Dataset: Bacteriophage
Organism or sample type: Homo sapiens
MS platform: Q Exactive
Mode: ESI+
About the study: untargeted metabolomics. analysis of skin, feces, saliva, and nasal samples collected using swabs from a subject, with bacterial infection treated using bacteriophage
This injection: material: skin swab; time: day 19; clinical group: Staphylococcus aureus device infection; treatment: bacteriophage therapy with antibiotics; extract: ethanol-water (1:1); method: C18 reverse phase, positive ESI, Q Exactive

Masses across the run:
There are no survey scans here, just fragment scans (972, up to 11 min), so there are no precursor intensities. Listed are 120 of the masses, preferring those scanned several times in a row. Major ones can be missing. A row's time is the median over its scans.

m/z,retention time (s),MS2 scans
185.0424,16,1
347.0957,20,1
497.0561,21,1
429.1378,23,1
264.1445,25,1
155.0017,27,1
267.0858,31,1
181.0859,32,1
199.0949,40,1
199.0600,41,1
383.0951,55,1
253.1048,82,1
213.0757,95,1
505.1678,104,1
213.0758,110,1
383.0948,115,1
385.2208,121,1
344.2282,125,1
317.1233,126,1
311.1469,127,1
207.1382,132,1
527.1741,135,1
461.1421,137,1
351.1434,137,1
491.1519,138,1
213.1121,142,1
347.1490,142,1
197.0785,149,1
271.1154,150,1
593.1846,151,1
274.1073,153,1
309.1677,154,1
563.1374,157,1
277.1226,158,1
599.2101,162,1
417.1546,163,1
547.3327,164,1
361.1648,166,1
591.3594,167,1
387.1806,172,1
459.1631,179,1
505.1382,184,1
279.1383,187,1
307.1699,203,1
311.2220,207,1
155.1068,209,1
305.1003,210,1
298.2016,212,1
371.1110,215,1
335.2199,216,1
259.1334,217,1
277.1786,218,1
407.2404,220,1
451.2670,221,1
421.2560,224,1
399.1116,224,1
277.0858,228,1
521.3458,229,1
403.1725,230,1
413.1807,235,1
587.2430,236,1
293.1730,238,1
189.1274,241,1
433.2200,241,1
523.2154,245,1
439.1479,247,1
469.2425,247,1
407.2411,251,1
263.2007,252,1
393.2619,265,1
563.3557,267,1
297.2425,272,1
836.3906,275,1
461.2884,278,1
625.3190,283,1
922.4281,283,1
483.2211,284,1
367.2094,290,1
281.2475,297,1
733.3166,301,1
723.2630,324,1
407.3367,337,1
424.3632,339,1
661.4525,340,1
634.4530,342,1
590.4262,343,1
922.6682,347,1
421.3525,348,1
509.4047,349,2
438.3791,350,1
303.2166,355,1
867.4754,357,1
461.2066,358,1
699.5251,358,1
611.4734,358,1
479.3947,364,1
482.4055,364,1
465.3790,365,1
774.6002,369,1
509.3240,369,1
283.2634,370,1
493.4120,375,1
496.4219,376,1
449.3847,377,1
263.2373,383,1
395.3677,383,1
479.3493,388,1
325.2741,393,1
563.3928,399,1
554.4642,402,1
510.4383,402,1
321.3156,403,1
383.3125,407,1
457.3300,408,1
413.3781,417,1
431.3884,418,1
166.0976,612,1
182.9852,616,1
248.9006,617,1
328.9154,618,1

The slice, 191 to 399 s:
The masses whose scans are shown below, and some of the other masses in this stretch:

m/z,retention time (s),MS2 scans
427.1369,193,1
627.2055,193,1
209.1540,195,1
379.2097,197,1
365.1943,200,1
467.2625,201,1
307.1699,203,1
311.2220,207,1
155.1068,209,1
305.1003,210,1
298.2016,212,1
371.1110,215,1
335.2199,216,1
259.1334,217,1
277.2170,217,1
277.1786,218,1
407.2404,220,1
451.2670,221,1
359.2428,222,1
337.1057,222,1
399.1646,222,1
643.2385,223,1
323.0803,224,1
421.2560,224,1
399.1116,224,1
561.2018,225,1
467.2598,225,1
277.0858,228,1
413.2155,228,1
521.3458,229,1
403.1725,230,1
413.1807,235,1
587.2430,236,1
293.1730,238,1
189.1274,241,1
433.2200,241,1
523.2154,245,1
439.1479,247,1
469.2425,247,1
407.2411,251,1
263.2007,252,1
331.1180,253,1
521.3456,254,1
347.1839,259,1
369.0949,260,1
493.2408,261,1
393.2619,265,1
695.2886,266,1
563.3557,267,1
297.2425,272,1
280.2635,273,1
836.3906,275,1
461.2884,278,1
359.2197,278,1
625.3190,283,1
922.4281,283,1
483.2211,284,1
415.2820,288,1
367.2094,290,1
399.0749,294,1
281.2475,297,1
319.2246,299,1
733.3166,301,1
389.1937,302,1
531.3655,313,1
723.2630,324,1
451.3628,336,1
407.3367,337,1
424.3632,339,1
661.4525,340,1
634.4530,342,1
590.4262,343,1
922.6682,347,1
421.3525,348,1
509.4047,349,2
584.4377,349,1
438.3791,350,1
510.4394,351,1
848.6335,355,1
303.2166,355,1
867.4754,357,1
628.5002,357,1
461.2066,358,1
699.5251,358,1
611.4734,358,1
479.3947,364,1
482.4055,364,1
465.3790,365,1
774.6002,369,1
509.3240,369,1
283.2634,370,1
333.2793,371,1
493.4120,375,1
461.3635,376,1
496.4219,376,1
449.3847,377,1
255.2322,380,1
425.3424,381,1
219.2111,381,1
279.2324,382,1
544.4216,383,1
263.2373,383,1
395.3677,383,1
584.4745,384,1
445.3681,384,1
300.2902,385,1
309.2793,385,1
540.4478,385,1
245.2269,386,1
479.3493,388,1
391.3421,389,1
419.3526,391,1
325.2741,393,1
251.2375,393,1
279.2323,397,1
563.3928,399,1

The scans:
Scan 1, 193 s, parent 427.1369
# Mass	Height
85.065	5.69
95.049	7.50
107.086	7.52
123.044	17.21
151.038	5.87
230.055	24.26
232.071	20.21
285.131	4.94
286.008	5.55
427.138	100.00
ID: Tentative composition C21H24NaO8+. Confidence 0.76.
Fragment ions:
427.138: precursor
286.008: C12H7NaO7+•
232.071: C11H13NaO4+•
230.055: C11H11NaO4+•
151.038: C8H7O3+
123.044: C7H7O2+
107.086: C8H11+
95.049: C6H7O+
85.065: C5H9O+
Ranked candidates for C21H24O8 [M+Na]+:
0.09 COc1cc(C(OC(C)=O)C(COC(C)=O)Oc2ccccc2OC)ccc1O
0.08 COc1ccc(C(OC(C)=O)C(COC(C)=O)Oc2ccccc2OC)cc1O (in silico)
0.07 armaosigenin, COc1cc(C(O)C(CO)Oc2c(OC)cc(C=CC=O)cc2OC)ccc1O
0.03 COc1cc(C(OC(C)=O)C(CO)Oc2ccccc2OC)ccc1OC(C)=O (in silico)
0.73 none of these

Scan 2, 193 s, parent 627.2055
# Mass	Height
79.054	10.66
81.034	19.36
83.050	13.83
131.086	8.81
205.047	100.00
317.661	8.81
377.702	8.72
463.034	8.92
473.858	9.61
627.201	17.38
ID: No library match. Ranked ion formulas (unconfirmed): C30H36NaO13+ 0.20. Fragments with one fitting formula: 131.086 C10H11+, 83.050 C5H7O+, 81.034 C5H5O+, 79.054 C6H7+.

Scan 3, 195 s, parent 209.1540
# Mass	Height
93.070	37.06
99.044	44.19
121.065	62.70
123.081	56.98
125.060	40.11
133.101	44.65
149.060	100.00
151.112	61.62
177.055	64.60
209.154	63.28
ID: C13H21O2+; most likely C13H20O2 as [M+H]+. No structure assigned. Confidence 0.91.
Fragment ions:
209.154: precursor
151.112: C10H15O+ (C3H6O lost)
133.101: C10H13+ (C3H8O2 lost)
125.060: C7H9O2+ (C6H12 lost)
123.081: C8H11O+ (C5H10O lost)
121.065: C8H9O+ (C5H12O lost)
99.044: C5H7O2+ (C8H14 lost)
93.070: C7H9+ (C6H12O2 lost)

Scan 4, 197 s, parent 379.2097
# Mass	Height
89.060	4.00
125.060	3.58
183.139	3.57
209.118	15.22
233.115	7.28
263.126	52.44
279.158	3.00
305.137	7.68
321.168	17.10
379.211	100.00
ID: Tentative composition C19H32NaO6+. A better scan would help confirm this. Confidence 0.80.
Fragment ions:
379.211: precursor
321.168: C16H26NaO5+ (C3H6O lost)
305.137: C15H22NaO5+ (C4H10O lost)
279.158: C14H24NaO4+ (C5H8O2 lost)
263.126: C13H20NaO4+ (C6H12O2 lost)
233.115: C12H18NaO3+ (C7H14O3 lost)
209.118: C12H17O3+ (C7H15NaO3 lost)
183.139: C11H19O2+ (C8H13NaO4 lost)
125.060: C7H9O2+
89.060: C4H9O2+

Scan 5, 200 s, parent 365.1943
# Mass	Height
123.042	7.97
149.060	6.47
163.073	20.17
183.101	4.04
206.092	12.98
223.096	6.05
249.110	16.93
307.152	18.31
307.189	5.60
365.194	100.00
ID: C18H30NaO6+; most likely C18H30O6 as [M+Na]+. No structure assigned. A better scan would help confirm this. Confidence 0.72.
Fragment ions:
365.194: precursor
307.189: C16H28NaO4+ (C2H2O2 lost)
307.152: C15H24NaO5+ (C3H6O lost)
249.110: C12H18NaO4+ (C6H12O2 lost)
163.073: C8H12NaO2+
149.060: C9H9O2+
123.042: C5H8NaO2+

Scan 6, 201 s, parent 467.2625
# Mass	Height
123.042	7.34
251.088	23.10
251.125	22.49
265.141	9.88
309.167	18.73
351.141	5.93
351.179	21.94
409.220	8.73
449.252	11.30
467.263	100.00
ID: C23H40NaO8+; most likely C23H40O8 as [M+Na]+. No structure assigned. Confidence 0.86.
Fragment ions:
467.263: precursor
449.252: C23H38NaO7+ (H2O lost)
409.220: C20H34NaO7+ (C3H6O lost)
351.179: C17H28NaO6+ (C6H12O2 lost)
351.141: C16H24NaO7+ (C7H16O lost)
309.167: C15H26NaO5+ (C8H14O3 lost)
265.141: C13H22NaO4+
251.125: C12H20NaO4+
123.042: C5H8NaO2+

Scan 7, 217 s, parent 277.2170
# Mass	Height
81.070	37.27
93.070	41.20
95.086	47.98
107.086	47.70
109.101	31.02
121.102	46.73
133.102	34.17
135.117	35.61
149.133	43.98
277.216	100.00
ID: The ion is C18H29O2+. A better scan would help confirm this. Confidence 0.97.
Fragment ions:
277.216: precursor
149.133: C11H17+ (C7H12O2 lost)
135.117: C10H15+ (C8H14O2 lost)
133.102: C10H13+ (C8H16O2 lost)
121.102: C9H13+ (C9H16O2 lost)
109.101: C8H13+ (C10H16O2 lost)
107.086: C8H11+ (C10H18O2 lost)
95.086: C7H11+ (C11H18O2 lost)
93.070: C7H9+ (C11H20O2 lost)
81.070: C6H9+ (C12H20O2 lost)

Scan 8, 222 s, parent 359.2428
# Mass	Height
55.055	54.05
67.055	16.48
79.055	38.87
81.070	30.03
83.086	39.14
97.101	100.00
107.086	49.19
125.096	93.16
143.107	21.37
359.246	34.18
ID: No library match. Ranked ion formulas (unconfirmed): C19H35O6+ 0.88. Top candidate: [M+H]+ of C19H34O6. Assuming C19H35O6+: fragment formulas: 143.107 C8H15O2+, 125.096 C8H13O+, 107.086 C8H11+, 97.101 C7H13+, 83.086 C6H11+, 81.070 C6H9+, 79.055 C6H7+, 67.055 C5H7+, 55.055 C4H7+.

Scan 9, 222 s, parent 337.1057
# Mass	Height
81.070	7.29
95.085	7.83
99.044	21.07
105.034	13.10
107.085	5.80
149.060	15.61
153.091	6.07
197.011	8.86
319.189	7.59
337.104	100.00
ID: Tentative composition C15H22KO6+. Confidence 0.56.
Fragment ions:
337.104: precursor
153.091: C9H13O2+ (C6H9KO4 lost)
149.060: C9H9O2+ (C6H13KO4 lost)
107.085: C8H11+
105.034: C7H5O+
99.044: C5H7O2+
95.085: C7H11+
81.070: C6H9+

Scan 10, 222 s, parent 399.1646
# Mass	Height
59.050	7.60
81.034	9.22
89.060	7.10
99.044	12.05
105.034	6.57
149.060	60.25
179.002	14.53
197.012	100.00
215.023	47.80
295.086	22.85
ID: The ion is C19H27O9+. A better scan would help confirm this. Much of the strong signal is not assigned to this ion.

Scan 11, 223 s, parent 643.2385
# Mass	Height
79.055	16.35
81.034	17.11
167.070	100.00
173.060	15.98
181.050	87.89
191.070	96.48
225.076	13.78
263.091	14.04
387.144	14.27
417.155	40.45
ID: C33H39O13+; most likely C33H38O13 as [M+H]+. No structure assigned. Confidence 0.87.
Fragment ions:
417.155: C22H25O8+
387.144: C21H23O7+
263.091: C14H15O5+
225.076: C11H13O5+
191.070: C11H11O3+
181.050: C9H9O4+
173.060: C11H9O2+
167.070: C9H11O3+
81.034: C5H5O+
79.055: C6H7+

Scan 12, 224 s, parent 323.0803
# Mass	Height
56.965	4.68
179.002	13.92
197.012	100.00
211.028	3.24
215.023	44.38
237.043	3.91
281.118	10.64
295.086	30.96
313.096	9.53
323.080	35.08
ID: Likely metal adduct ion. Confidence 0.71.

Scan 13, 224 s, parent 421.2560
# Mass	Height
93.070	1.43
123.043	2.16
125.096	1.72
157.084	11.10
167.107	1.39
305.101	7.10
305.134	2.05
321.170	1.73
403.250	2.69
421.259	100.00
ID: Tentative composition C22H38NaO6+. Confidence 0.61.
Fragment ions:
421.259: precursor
167.107: C10H15O2+
157.084: C6H14NaO3+
125.096: C8H13O+
123.043: C5H8NaO2+
93.070: C7H9+

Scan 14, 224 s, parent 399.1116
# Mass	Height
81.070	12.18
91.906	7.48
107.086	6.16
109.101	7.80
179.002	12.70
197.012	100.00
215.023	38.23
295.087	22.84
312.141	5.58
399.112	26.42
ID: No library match. No formula scored well. Fragments with one fitting formula: 109.101 C8H13+, 107.086 C8H11+, 81.070 C6H9+.

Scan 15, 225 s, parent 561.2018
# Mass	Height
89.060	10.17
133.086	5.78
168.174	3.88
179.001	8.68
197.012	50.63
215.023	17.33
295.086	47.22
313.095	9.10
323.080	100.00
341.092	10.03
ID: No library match. Ranked ion formulas (unconfirmed): C26H33N4O8S+ 0.11. Fragments with one fitting formula: 133.086 C6H13O3+, 89.060 C4H9O2+.

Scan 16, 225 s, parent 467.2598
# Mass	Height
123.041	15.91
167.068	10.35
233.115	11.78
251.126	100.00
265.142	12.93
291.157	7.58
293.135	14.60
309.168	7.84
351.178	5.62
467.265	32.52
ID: Tentative composition C23H40NaO8+. Confidence 0.70.
Fragment ions:
467.265: precursor
351.178: C17H28NaO6+ (C6H12O2 lost)
309.168: C15H26NaO5+ (C8H14O3 lost)
291.157: C15H24NaO4+ (C8H16O4 lost)
265.142: C13H22NaO4+
251.126: C12H20NaO4+
233.115: C12H18NaO3+
167.068: C7H12NaO3+
123.041: C5H8NaO2+

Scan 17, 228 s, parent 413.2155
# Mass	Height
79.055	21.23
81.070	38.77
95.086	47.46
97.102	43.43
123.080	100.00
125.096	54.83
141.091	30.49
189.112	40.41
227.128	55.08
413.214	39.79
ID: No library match. Ranked ion formulas (unconfirmed): C19H34NaO8+ 0.16. Fragments with one fitting formula: 141.091 C8H13O2+, 125.096 C8H13O+, 123.080 C8H11O+, 97.102 C7H13+, 95.086 C7H11+, 81.070 C6H9+, 79.055 C6H7+.

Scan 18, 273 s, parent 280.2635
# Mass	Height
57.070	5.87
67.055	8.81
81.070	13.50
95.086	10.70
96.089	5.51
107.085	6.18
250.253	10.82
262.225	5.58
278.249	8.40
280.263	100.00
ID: The ion is C18H34NO+. Confidence 0.97.
Fragment ions:
280.263: precursor
250.253: C17H32N+ (CH2O lost)
107.085: C8H11+ (C10H23NO lost)
95.086: C7H11+ (C11H23NO lost)
81.070: C6H9+ (C12H25NO lost)
67.055: C5H7+
57.070: C4H9+

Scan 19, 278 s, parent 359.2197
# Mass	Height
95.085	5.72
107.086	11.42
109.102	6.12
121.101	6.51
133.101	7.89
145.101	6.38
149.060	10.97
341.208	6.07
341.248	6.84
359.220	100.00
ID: C20H32NaO4+; most likely C20H32O4 as [M+Na]+. No structure assigned. Confidence 1.00. Likely class: Prenol lipids.
Fragment ions:
359.220: precursor
341.208: C20H30NaO3+ (H2O lost)
149.060: C9H9O2+
145.101: C11H13+
133.101: C10H13+
121.101: C9H13+
109.102: C8H13+
107.086: C8H11+
95.085: C7H11+
Ranked candidates for C20H32O4 [M+Na]+:
0.07 Prostaglandin A1, CCCCCC(O)C=CC1C=CC(=O)C1CCCCCCC(=O)O
0.03 CC1=CCC2(C(C)C)CCC(C)(O2)C2CCC(C)(O2)C(O)CC1=O
0.90 none of these

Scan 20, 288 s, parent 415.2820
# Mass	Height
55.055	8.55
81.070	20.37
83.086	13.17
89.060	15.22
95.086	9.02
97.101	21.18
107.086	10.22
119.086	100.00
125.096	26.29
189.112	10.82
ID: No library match. Ranked ion formulas (unconfirmed): C24H40NaO4+ 0.27. Fragments with one fitting formula: 125.096 C8H13O+, 119.086 C9H11+, 107.086 C8H11+, 97.101 C7H13+, 95.086 C7H11+, 89.060 C4H9O2+, 83.086 C6H11+, 81.070 C6H9+, 55.055 C4H7+.

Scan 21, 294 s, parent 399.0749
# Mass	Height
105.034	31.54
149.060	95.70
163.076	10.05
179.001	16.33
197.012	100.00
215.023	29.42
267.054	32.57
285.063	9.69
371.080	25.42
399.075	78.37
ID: Formula only (level 4): ion C17H19O9S+; adduct uncertain.
Fragment ions:
399.075: precursor
371.080: C16H19O8S+ (CO lost)
267.054: C9H15O7S+ (C8H4O2 lost)
215.023: C5H11O7S+ (C12H8O2 lost)
197.012: C5H9O6S+
179.001: C5H7O5S+
163.076: C10H11O2+
149.060: C9H9O2+
105.034: C7H5O+

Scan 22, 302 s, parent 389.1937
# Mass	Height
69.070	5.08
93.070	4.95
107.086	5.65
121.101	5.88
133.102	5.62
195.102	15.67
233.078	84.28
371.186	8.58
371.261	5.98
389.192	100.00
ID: C20H30NaO6+; most likely C20H30O6 as [M+Na]+. No structure assigned. Confidence 0.92.
Fragment ions:
389.192: precursor
233.078: C11H14NaO4+ (C9H16O2 lost)
195.102: C11H15O3+ (C9H15NaO3 lost)
133.102: C10H13+
121.101: C9H13+
107.086: C8H11+
93.070: C7H9+
69.070: C5H9+

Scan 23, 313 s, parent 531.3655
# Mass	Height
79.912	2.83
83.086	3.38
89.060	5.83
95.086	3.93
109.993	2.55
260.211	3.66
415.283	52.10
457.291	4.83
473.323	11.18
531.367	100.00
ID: C30H52NaO6+; most likely C30H52O6 as [M+Na]+. No structure assigned. Confidence 0.94.
Fragment ions:
531.367: precursor
473.323: C27H46NaO5+ (C3H6O lost)
415.283: C24H40NaO4+ (C6H12O2 lost)
95.086: C7H11+
83.086: C6H11+
Ranked candidates for C30H52O6 [M+Na]+:
0.13 CC1=C(CCC2C(C)(O)CCC3OC(C)(C)C(O)CCC32C)C(C)(CC=CC(C)(C)OO)C(O)CC1
0.87 none of these

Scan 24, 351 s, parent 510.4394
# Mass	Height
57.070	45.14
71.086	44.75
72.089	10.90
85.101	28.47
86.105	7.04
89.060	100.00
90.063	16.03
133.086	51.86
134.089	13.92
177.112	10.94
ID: Tentatively CCCCCCCCCCCCCCCOCCOCCOCCOCCOCCOCCO or a related isomer (C27H56O7, [M+NH4]+). Confidence 0.63.
Fragment ions:
85.101: C6H13+
71.086: C5H11+
57.070: C4H9+

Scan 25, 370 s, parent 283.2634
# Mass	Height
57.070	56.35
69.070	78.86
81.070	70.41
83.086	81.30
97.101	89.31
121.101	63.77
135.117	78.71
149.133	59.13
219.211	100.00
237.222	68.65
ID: Tentative: FA 18:1 (C18H34O2, [M+H]+). The chain is known only by its carbons and double bonds.
Fragment ions:
219.211: C16H27+
149.133: C11H17+
135.117: C10H15+
121.101: C9H13+
97.101: C7H13+ (C11H22O2 lost)
83.086: C6H11+
81.070: C6H9+
69.070: C5H9+
57.070: C4H9+

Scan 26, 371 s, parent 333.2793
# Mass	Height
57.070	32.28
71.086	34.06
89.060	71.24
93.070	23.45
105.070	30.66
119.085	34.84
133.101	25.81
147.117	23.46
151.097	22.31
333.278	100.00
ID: The ion is C22H37O2+. Confidence 0.99.
Fragment ions:
333.278: precursor
147.117: C11H15+ (C11H22O2 lost)
133.101: C10H13+
119.085: C9H11+
105.070: C8H9+
93.070: C7H9+
71.086: C5H11+
57.070: C4H9+

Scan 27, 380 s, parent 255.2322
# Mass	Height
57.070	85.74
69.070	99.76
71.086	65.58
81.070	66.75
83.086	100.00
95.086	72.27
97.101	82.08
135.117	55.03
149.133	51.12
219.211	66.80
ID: The ion is C16H31O2+. Confidence 1.00.
Fragment ions:
219.211: C16H27+ (2 H2O lost)
135.117: C10H15+
97.101: C7H13+ (C9H18O2 lost)
95.086: C7H11+ (C9H20O2 lost)
83.086: C6H11+ (C10H20O2 lost)
81.070: C6H9+ (C10H22O2 lost)
71.086: C5H11+ (C11H20O2 lost)
69.070: C5H9+ (C11H22O2 lost)
57.070: C4H9+ (C12H22O2 lost)

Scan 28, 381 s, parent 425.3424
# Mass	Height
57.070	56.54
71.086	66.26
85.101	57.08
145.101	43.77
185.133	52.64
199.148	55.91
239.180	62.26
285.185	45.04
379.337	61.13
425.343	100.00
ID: The ion is C29H45O2+. Confidence 0.93.
Fragment ions:
425.343: precursor
379.337: C28H43+ (CH2O2 lost)
285.185: C19H25O2+ (C10H20 lost)
239.180: C18H23+ (C11H22O2 lost)
199.148: C15H19+
185.133: C14H17+
145.101: C11H13+
85.101: C6H13+
71.086: C5H11+
57.070: C4H9+

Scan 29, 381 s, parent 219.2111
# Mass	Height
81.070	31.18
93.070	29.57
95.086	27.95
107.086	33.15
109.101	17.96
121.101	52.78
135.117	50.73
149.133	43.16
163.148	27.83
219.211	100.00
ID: The ion is C16H27+. Confidence 1.00.
Fragment ions:
219.211: precursor
163.148: C12H19+ (C4H8 lost)
149.133: C11H17+ (C5H10 lost)
135.117: C10H15+ (C6H12 lost)
121.101: C9H13+ (C7H14 lost)
109.101: C8H13+ (C8H14 lost)
107.086: C8H11+ (C8H16 lost)
95.086: C7H11+ (C9H16 lost)
93.070: C7H9+ (C9H18 lost)
81.070: C6H9+ (C10H18 lost)

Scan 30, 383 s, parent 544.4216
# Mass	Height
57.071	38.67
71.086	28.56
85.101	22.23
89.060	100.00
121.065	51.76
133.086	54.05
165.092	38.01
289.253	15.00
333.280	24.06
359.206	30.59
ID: The ion is C30H58NO7+. Confidence 1.00. Likely class: Benzene and substituted derivatives.
Fragment ions:
359.206: C18H31O7+ (C12H27N lost)
289.253: C20H33O+
165.092: C10H13O2+
121.065: C8H9O+
85.101: C6H13+
71.086: C5H11+
57.071: C4H9+

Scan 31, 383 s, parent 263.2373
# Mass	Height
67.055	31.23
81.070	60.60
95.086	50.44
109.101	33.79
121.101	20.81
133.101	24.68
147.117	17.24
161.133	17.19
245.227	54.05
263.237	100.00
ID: The ion is C18H31O+. Confidence 1.00.
Fragment ions:
263.237: precursor
245.227: C18H29+ (H2O lost)
161.133: C12H17+ (C6H14O lost)
147.117: C11H15+ (C7H16O lost)
133.101: C10H13+ (C8H18O lost)
121.101: C9H13+ (C9H18O lost)
109.101: C8H13+ (C10H18O lost)
95.086: C7H11+ (C11H20O lost)
81.070: C6H9+ (C12H22O lost)
67.055: C5H7+ (C13H24O lost)

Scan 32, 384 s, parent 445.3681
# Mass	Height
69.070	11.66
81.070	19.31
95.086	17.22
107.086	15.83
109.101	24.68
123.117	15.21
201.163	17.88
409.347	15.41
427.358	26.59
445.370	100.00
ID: Level 3: related to the [M+H]+ ion of Ergosterol peroxide, CC(C)C(C)C=CC(C)C1CCC2C1(C)CCC1C23C=CC2(CC(O)CCC12C)OO3, with +CH4 (+16.0313 Da). That gives C29H48O3 ([M+H]+). Treat the relationship as a lead only.
Fragment ions:
445.370: precursor
427.358: C29H47O2+ (H2O lost)
409.347: C29H45O+ (2 H2O lost)
123.117: C9H15+
109.101: C8H13+
107.086: C8H11+
95.086: C7H11+
81.070: C6H9+
69.070: C5H9+

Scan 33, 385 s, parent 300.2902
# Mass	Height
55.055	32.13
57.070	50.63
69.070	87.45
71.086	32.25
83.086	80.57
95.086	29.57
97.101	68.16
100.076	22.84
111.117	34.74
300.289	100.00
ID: The ion is C18H38NO2+. Confidence 1.00.
Fragment ions:
300.289: precursor
111.117: C8H15+ (C10H23NO2 lost)
100.076: C5H10NO+
97.101: C7H13+
95.086: C7H11+
83.086: C6H11+
71.086: C5H11+
69.070: C5H9+
57.070: C4H9+
55.055: C4H7+

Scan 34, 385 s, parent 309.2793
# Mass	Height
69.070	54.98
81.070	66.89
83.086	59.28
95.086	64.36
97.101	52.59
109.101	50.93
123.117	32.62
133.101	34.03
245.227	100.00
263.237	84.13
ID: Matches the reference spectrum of FA 18:2 ethyl ester: C20H36O2, ion [M+H]+.
Fragment ions:
263.237: C18H31O+ (C2H6O lost)
245.227: C18H29+
133.101: C10H13+
123.117: C9H15+ (C11H22O2 lost)
109.101: C8H13+
97.101: C7H13+
95.086: C7H11+
83.086: C6H11+
81.070: C6H9+

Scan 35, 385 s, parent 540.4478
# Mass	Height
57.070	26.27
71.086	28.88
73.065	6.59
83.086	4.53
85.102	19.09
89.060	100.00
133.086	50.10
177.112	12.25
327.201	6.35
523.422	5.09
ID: C28H62NO8+; most likely C28H58O8 as [M+NH4]+. No structure assigned. Confidence 0.98. Likely class: Organooxygen compounds.
Fragment ions:
523.422: C28H59O8+ (NH3 lost)
327.201: C14H31O8+
85.102: C6H13+
83.086: C6H11+
73.065: C4H9O+
71.086: C5H11+
57.070: C4H9+
Ranked candidates for C28H58O8 [M+NH4]+:
0.48 CCCCCCCCCCCCCCOCCOCCOCCOCCOCCOCCOCCO
0.52 none of these

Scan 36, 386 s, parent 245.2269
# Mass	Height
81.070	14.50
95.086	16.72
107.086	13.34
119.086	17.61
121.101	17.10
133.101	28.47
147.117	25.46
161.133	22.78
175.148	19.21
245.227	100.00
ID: The ion is C18H29+. Confidence 1.00.
Fragment ions:
245.227: precursor
175.148: C13H19+ (C5H10 lost)
161.133: C12H17+ (C6H12 lost)
147.117: C11H15+ (C7H14 lost)
133.101: C10H13+ (C8H16 lost)
121.101: C9H13+ (C9H16 lost)
119.086: C9H11+ (C9H18 lost)
107.086: C8H11+ (C10H18 lost)
95.086: C7H11+ (C11H18 lost)
81.070: C6H9+ (C12H20 lost)

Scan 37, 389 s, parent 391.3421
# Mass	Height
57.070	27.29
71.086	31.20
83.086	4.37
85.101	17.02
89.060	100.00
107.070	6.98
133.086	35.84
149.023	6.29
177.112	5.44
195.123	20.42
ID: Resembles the [M+H]+ spectrum of 3,6,9,12-Tetraoxatetracosan-1-ol (CCCCCCCCCCCCOCCOCCOCCOCCO, m/z 363.3105); the precursor differs by +C2H4. Ion C22H47O5+, neutral C22H46O5. Most simply C2H4 more (chain two carbons longer, or two methyls), position undetermined. The link is tentative.
Fragment ions:
195.123: C8H19O5+ (C14H28 lost)
107.070: C4H11O3+
85.101: C6H13+
83.086: C6H11+
71.086: C5H11+
57.070: C4H9+

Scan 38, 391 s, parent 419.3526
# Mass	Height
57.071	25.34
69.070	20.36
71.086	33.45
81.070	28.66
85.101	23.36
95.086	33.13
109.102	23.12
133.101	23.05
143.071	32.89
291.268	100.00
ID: The ion is C27H47O3+. Confidence 1.00.
Fragment ions:
291.268: C20H35O+ (C7H12O2 lost)
143.071: C7H11O3+
133.101: C10H13+
109.102: C8H13+
95.086: C7H11+
85.101: C6H13+
81.070: C6H9+
71.086: C5H11+
69.070: C5H9+
57.071: C4H9+

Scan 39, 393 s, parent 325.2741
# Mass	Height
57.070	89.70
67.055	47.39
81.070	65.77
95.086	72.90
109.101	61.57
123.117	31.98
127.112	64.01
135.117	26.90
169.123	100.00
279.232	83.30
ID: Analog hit: 8-hydroxy-8-(3-octyloxiran-2-yl)octanoic acid | CCCCCCCCC1OC1C(O)CCCCCCC(=O)O | [M+H-H2O]+ | delta +28.0313 | +C2H4. That gives C20H37O3+. Reads as C2H4 more (chain two carbons longer, or two methyls). The formula is firmer than the structure.
Fragment ions:
279.232: C18H31O2+ (C2H6O lost)
135.117: C10H15+ (C10H22O3 lost)
123.117: C9H15+
109.101: C8H13+
95.086: C7H11+
81.070: C6H9+
67.055: C5H7+
57.070: C4H9+

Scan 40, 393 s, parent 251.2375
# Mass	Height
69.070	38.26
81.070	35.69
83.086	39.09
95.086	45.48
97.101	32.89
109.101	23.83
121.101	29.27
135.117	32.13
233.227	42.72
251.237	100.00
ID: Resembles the [M+H-H2O]+ spectrum of FA 18:1 (m/z 265.2526); the precursor differs by -CH2. That gives C17H31O+.
Fragment ions:
251.237: precursor
233.227: C17H29+ (H2O lost)
135.117: C10H15+ (C7H16O lost)
121.101: C9H13+ (C8H18O lost)
109.101: C8H13+ (C9H18O lost)
97.101: C7H13+ (C10H18O lost)
95.086: C7H11+ (C10H20O lost)
83.086: C6H11+ (C11H20O lost)
81.070: C6H9+ (C11H22O lost)
69.070: C5H9+ (C12H22O lost)

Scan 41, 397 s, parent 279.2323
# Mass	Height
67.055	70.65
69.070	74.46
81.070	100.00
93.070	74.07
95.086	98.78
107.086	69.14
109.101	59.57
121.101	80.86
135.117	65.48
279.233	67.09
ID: A weak lead: FA 18:2;O, C18H32O3, [M+H-H2O]+. Confidence 0.53.
Fragment ions:
279.233: precursor
135.117: C10H15+ (C8H16O2 lost)
121.101: C9H13+ (C9H18O2 lost)
109.101: C8H13+ (C10H18O2 lost)
107.086: C8H11+ (C10H20O2 lost)
95.086: C7H11+ (C11H20O2 lost)
93.070: C7H9+ (C11H22O2 lost)
81.070: C6H9+ (C12H22O2 lost)
69.070: C5H9+
67.055: C5H7+

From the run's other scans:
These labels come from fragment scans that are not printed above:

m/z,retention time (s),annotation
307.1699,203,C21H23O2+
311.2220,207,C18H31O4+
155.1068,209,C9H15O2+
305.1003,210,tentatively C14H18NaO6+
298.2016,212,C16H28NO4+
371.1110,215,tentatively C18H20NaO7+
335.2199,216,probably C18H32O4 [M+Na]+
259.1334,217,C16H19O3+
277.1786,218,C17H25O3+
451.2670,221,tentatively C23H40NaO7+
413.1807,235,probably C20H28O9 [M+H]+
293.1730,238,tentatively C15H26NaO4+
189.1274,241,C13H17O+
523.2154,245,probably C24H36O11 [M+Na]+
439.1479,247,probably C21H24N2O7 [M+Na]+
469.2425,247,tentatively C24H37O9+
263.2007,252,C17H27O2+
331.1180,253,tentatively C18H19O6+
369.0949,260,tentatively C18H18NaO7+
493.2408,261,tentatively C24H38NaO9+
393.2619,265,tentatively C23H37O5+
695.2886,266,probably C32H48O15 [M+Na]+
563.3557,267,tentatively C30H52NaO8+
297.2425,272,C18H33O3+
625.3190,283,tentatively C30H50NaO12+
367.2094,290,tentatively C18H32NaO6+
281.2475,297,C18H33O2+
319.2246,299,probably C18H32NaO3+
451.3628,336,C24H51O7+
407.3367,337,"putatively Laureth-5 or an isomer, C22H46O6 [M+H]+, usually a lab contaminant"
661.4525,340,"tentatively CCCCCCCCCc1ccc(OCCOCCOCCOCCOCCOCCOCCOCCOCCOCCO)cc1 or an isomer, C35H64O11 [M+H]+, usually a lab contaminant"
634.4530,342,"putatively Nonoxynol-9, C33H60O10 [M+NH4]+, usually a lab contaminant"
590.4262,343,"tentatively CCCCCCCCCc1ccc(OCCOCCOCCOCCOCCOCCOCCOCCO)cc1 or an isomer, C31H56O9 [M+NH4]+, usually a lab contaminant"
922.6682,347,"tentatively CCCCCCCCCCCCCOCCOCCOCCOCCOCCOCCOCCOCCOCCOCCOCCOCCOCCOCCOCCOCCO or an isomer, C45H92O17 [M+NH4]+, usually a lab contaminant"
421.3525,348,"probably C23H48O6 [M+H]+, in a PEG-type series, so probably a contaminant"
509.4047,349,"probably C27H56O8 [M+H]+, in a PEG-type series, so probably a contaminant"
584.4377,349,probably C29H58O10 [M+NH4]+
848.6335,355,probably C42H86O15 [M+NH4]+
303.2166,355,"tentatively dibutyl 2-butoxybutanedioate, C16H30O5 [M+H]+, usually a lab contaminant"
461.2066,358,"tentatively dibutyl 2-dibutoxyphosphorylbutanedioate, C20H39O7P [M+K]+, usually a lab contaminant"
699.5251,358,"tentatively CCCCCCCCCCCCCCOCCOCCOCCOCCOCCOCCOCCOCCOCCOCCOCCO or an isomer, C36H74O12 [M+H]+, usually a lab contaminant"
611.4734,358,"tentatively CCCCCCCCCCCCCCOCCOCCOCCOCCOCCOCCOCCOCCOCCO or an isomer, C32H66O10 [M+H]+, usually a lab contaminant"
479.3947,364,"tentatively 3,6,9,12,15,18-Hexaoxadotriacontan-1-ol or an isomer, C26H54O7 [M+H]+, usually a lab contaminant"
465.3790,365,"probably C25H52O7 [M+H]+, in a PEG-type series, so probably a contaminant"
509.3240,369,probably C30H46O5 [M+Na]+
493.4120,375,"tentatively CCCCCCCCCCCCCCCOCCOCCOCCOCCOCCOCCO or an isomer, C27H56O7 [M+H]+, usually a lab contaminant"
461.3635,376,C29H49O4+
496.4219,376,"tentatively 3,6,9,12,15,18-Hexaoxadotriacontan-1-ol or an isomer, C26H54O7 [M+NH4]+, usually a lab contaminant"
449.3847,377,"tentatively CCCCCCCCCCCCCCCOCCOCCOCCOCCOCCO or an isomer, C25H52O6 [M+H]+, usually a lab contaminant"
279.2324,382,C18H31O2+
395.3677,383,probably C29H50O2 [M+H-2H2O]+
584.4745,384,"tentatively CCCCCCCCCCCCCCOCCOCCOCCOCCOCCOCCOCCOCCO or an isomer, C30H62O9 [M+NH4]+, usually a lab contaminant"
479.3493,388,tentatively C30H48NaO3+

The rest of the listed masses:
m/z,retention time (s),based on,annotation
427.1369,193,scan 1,tentatively C21H24NaO8+
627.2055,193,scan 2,unlabelled
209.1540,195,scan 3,probably C13H20O2 [M+H]+
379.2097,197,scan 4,tentatively C19H32NaO6+
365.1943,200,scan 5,probably C18H30O6 [M+Na]+
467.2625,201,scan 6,probably C23H40O8 [M+Na]+
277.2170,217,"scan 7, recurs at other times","probably C18H29O2+ (perhaps background, or a peak's tail)"
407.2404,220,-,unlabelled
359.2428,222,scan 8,unlabelled
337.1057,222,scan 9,tentatively C15H22KO6+
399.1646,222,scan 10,probably C19H27O9+ (the spectrum may be mixed)
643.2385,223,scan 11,probably C33H38O13 [M+H]+
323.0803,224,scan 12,probably a metal adduct ion
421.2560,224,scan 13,tentatively C22H38NaO6+
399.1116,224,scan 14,unlabelled
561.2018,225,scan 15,unlabelled
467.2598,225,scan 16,tentatively C23H40NaO8+
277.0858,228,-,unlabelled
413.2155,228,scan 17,unlabelled
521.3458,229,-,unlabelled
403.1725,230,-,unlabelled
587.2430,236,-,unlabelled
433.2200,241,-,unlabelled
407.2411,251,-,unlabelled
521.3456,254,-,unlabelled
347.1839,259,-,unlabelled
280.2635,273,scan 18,C18H34NO+
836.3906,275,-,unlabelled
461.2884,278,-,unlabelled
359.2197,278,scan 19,probably C20H32O4 [M+Na]+
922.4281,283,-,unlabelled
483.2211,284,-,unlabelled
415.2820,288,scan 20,unlabelled
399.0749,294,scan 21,C17H19O9S+
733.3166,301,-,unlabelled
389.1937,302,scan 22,probably C20H30O6 [M+Na]+
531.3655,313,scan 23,probably C30H52O6 [M+Na]+
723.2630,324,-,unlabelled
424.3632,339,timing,"probably [M+NH4]+ of the molecule that gives 407.3367 (putatively Laureth-5 or an isomer), usually a lab contaminant"
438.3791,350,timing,"probably [M+NH4]+ of the molecule that gives 421.3525 (C23H48O6), in a PEG-type series, so probably a contaminant"
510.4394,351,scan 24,"tentatively CCCCCCCCCCCCCCCOCCOCCOCCOCCOCCOCCO or an isomer, C27H56O7 [M+NH4]+, usually a lab contaminant"
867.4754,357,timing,"probably [2M+Na]+ of the molecule that gives 461.2066 (tentatively dibutyl 2-dibutoxyphosphorylbutanedioate), usually a lab contaminant"
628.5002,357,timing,"probably [M+NH4]+ of the molecule that gives 611.4734 (tentatively CCCCCCCCCCCCCCOCCOCCOCCOCCOCCOCCOCCOCCOCCO or an isomer), usually a lab contaminant"
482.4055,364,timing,"probably [M+NH4]+ of the molecule that gives 465.3790 (C25H52O7), in a PEG-type series, so probably a contaminant"
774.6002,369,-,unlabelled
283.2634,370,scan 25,"tentatively FA 18:1 or an isomer, C18H34O2 [M+H]+"
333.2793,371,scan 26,C22H37O2+
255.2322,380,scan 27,C16H31O2+
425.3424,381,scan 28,C29H45O2+
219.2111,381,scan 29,C16H27+
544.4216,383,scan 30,C30H58NO7+
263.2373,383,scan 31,C18H31O+
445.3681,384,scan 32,probably C29H48O3 [M+H]+
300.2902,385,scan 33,C18H38NO2+
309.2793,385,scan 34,"putatively FA 18:2 ethyl ester, C20H36O2 [M+H]+"
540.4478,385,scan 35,"probably C28H58O8 [M+NH4]+, in a PEG-type series, so probably a contaminant"
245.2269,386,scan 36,C18H29+
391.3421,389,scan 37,"probably C22H46O5 [M+H]+, in a PEG-type series, so probably a contaminant"
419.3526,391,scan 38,C27H47O3+
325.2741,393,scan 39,C20H37O3+
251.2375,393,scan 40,C17H31O+
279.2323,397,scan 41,"tentatively FA 18:2;O, C18H32O3 [M+H-H2O]+"
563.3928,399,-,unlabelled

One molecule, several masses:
- At 337 s, 2 masses probably come from one molecule, putatively Laureth-5 or an isomer (C22H46O6), usually a lab contaminant: 407.3367 [M+H]+ and 424.3632 [M+NH4]+.
- At 348 s, 2 masses probably come from one molecule, C23H48O6, in a PEG-type series, so probably a contaminant: 421.3525 [M+H]+ and 438.3791 [M+NH4]+.
- At 358 s, 2 masses probably come from one molecule, tentatively dibutyl 2-dibutoxyphosphorylbutanedioate (C20H39O7P), usually a lab contaminant: 461.2066 [M+K]+ and 867.4754 [2M+Na]+.
- At 358 s, 2 masses probably come from one molecule, tentatively CCCCCCCCCCCCCCOCCOCCOCCOCCOCCOCCOCCOCCOCCO or an isomer (C32H66O10), usually a lab contaminant: 611.4734 [M+H]+ and 628.5002 [M+NH4]+.
- At 365 s, 2 masses probably come from one molecule, C25H52O7, in a PEG-type series, so probably a contaminant: 465.3790 [M+H]+ and 482.4055 [M+NH4]+.